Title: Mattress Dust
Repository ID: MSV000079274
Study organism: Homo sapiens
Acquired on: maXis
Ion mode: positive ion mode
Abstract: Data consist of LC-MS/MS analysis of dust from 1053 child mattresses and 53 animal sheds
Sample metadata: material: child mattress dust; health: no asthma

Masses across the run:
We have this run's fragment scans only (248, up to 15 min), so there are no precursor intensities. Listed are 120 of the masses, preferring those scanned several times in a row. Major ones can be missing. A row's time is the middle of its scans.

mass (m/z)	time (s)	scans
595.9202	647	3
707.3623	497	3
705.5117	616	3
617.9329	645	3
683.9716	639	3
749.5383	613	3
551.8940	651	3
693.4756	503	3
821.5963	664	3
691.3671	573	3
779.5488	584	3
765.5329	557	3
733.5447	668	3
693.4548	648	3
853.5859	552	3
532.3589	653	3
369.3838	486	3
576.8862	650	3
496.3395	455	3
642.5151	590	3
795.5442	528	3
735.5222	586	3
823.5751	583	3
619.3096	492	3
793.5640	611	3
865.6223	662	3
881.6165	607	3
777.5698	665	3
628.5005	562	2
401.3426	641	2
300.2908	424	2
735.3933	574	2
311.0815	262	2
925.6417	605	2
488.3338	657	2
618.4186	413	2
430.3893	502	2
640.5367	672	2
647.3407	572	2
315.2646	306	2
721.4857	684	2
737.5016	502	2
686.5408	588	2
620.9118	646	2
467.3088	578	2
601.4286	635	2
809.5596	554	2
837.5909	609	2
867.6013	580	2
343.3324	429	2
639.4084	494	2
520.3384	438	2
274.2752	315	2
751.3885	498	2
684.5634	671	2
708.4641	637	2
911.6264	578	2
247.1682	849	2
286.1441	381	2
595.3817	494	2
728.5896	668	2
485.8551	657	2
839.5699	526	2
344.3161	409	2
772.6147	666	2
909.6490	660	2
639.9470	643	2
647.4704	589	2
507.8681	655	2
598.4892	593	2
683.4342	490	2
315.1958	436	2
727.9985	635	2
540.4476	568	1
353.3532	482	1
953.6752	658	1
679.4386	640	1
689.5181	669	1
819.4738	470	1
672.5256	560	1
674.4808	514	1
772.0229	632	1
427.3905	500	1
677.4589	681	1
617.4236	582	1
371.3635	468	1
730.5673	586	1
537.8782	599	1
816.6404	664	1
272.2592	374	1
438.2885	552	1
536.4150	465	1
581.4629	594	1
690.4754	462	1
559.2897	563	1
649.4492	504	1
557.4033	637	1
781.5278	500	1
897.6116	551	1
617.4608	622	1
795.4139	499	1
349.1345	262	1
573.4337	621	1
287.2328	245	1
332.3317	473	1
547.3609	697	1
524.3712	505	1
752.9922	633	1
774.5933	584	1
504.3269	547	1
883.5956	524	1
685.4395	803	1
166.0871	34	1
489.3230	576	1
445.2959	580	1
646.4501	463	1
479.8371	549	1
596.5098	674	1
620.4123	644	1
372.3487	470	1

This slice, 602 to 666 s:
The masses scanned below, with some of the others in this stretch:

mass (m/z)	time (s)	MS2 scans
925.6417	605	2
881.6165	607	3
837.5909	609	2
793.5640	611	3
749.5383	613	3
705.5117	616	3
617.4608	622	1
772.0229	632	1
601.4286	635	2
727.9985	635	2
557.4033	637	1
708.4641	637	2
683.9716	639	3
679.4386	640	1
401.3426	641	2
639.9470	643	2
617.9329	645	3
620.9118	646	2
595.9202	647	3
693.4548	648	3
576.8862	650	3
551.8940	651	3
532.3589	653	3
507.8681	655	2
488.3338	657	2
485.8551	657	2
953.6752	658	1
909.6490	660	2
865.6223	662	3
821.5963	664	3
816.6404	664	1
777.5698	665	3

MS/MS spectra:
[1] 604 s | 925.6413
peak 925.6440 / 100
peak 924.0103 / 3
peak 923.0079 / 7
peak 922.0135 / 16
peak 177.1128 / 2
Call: Ion formula probably C46H94NaO16+. This ion alone may not settle the call.

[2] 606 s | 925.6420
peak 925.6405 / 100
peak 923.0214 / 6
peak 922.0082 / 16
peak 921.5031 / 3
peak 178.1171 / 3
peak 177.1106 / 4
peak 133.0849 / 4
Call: Ion formula probably C46H94NaO16+. This ion alone may not settle the call.

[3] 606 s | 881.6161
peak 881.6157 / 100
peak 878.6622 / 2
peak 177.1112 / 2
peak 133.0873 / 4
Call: Tentatively CCCCCCCCCCCCCCCCOCCOCCOCCOCCOCCOCCOCCOCCOCCOCCOCCOCCOCCOCCO or a related isomer (C44H90O15, [M+Na]+). This ion alone may not settle the call.

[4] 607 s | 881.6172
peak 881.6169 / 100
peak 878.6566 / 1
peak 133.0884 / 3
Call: Ion formula probably C44H90NaO15+. This ion alone may not settle the call.

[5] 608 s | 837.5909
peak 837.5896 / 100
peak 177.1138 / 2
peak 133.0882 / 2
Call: C42H86NaO14+; most likely C42H86O14 as [M+Na]+. No structure assigned. This ion alone may not settle the call.

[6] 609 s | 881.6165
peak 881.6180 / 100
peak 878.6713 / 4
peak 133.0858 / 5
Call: Tentatively CCCCCCCCCCCCCCCCOCCOCCOCCOCCOCCOCCOCCOCCOCCOCCOCCOCCOCCOCCO or a related isomer (C44H90O15, [M+Na]+). This ion alone may not settle the call.

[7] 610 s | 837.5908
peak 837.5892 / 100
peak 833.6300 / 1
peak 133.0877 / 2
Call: C42H86NaO14+; most likely C42H86O14 as [M+Na]+. No structure assigned. This ion alone may not settle the call.

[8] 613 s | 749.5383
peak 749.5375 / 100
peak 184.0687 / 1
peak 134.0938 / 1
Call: Ion formula probably C38H78NaO12+. This ion alone may not settle the call.

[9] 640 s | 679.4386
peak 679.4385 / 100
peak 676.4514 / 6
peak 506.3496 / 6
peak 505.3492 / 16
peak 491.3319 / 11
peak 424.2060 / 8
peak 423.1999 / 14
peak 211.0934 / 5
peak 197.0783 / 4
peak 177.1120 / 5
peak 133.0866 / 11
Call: Ion formula probably C36H64NaO10+.
Fragment ions:
  197.0783 C8H14NaO4+
  211.0934 C9H16NaO4+
  423.1999 C20H32NaO8+
  679.4385 C36H64NaO10+ precursor

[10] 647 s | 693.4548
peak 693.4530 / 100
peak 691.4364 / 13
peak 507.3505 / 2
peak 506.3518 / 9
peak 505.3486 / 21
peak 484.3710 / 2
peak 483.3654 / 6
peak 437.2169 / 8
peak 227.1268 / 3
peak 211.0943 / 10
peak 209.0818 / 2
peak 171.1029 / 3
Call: Ion formula probably C37H66NaO10+.
Fragment ions:
  171.1029 C9H15O3+
  209.0818 C11H13O4+
  437.2169 C21H34NaO8+
  693.4530 C37H66NaO10+ precursor

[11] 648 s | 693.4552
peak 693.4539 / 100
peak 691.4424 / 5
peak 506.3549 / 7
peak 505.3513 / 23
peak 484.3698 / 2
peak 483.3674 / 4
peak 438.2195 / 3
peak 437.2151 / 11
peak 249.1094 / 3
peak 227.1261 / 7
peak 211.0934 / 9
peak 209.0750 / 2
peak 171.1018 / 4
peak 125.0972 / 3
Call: Ion formula probably C37H66NaO10+.
Fragment ions:
  125.0972 C8H13O+
  171.1018 C9H15O3+
  211.0934 C9H16NaO4+
  437.2151 C21H34NaO8+
  693.4539 C37H66NaO10+ precursor

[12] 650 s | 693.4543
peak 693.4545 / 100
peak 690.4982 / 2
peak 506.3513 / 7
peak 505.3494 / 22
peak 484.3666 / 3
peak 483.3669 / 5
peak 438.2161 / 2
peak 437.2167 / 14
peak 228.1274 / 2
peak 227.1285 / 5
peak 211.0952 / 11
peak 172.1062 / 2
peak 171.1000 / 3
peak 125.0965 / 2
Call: Ion formula probably C37H66NaO10+.
Fragment ions:
  125.0965 C8H13O+
  227.1285 C12H19O4+
  437.2167 C21H34NaO8+
  693.4545 C37H66NaO10+ precursor

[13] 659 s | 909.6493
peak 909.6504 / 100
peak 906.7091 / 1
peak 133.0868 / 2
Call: C46H94NaO15+; most likely C46H94O15 as [M+Na]+. No structure assigned. This ion alone may not settle the call.

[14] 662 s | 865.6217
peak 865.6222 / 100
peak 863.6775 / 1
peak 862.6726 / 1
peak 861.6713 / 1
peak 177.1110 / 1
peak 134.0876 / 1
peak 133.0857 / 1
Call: Ion formula probably C44H90NaO14+. This ion alone may not settle the call.

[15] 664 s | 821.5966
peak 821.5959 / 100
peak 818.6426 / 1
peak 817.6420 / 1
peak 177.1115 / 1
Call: Ion formula probably C42H86NaO13+. A better scan would help confirm this.

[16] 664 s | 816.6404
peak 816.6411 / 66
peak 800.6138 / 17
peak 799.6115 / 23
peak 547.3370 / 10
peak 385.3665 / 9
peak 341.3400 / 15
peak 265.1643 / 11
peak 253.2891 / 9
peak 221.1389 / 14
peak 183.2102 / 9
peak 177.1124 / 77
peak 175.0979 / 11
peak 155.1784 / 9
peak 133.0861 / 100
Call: Tentatively CCCCCCCCCCCCCCCCCCOCCOCCOCCOCCOCCOCCOCCOCCOCCOCCOCCOCCO or a related isomer (C42H86O13, [M+NH4]+).
Chance of each structure for C42H86O13 [M+NH4]+:
  CCCCCCCCCCCCCCCCCCOCCOCCOCCOCCOCCOCCOCCOCCOCCOCCOCCOCCO (40%)
  CC(CCC(COCCOCCOCCOCCOCCOCCOCCOCCOCCOCCOCCOCCO)C(C)CC(C)(C)C)CC(C)(C)C (3%)
  something else (57%)
Fragment ions:
  155.1784 C11H23+
  175.0979 C8H15O4+
  183.2102 C13H27+
  221.1389 C10H21O5+
  253.2891 C18H37+
  265.1643 C12H25O6+
  341.3400 C22H45O2+
  385.3665 C24H49O3+
  547.3370 C24H51O13+
  799.6115 C42H87O13+ (NH3 lost)
  800.6138 C41H86NO13+ (CH4 lost)
  816.6411 C42H90NO13+ precursor

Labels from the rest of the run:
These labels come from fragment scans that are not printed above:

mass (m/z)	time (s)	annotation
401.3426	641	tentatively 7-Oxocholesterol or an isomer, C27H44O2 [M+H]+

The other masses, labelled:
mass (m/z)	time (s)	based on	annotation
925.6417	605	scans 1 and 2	tentatively C46H94NaO16+, in a PEG-type series, so probably a contaminant
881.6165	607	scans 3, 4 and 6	tentatively CCCCCCCCCCCCCCCCOCCOCCOCCOCCOCCOCCOCCOCCOCCOCCOCCOCCOCCOCCO or an isomer, C44H90O15 [M+Na]+, usually a lab contaminant
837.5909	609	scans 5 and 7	probably C42H86O14 [M+Na]+, in a PEG-type series, so probably a contaminant
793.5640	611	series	likely a PEG-type polymer or detergent, in a series with steps of C2H4O
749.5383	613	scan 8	tentatively C38H78NaO12+, in a PEG-type series, so probably a contaminant
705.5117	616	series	likely a PEG-type polymer or detergent, in a series with steps of C2H4O
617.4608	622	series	likely a PEG-type polymer or detergent, in a series with steps of C2H4O
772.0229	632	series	likely a PEG-type polymer or detergent, in a series with steps of C2H4O
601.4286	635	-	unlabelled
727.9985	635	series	likely a PEG-type polymer or detergent, in a series with steps of C2H4O
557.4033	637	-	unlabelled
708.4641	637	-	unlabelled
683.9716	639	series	likely a PEG-type polymer or detergent, in a series with steps of C2H4O
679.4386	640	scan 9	tentatively C36H64NaO10+
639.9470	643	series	likely a PEG-type polymer or detergent, in a series with steps of C2H4O
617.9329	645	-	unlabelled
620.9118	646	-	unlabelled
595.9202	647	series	likely a PEG-type polymer or detergent, in a series with steps of C2H4O
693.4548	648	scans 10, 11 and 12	tentatively C37H66NaO10+
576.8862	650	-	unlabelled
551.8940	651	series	likely a PEG-type polymer or detergent, in a series with steps of C2H4O
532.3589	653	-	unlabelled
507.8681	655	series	likely a PEG-type polymer or detergent, in a series with steps of C2H4O
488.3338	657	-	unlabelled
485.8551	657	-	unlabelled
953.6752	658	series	likely a PEG-type polymer or detergent, in a series with steps of C2H4O
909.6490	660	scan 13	probably C46H94O15 [M+Na]+, in a PEG-type series, so probably a contaminant
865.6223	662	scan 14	tentatively C44H90NaO14+, in a PEG-type series, so probably a contaminant
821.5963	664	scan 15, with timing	probably [M+Na]+ of the molecule that gives 816.6404 (C42H86O13), usually a lab contaminant
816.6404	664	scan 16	tentatively CCCCCCCCCCCCCCCCCCOCCOCCOCCOCCOCCOCCOCCOCCOCCOCCOCCOCCO or an isomer, C42H86O13 [M+NH4]+, usually a lab contaminant
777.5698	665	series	likely a PEG-type polymer or detergent, in a series with steps of C2H4O

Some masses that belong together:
- At 664 s, 2 masses probably come from one molecule, tentatively CCCCCCCCCCCCCCCCCCOCCOCCOCCOCCOCCOCCOCCOCCOCCOCCOCCOCCO or an isomer (C42H86O13), usually a lab contaminant: 816.6404 [M+NH4]+ and 821.5963 [M+Na]+.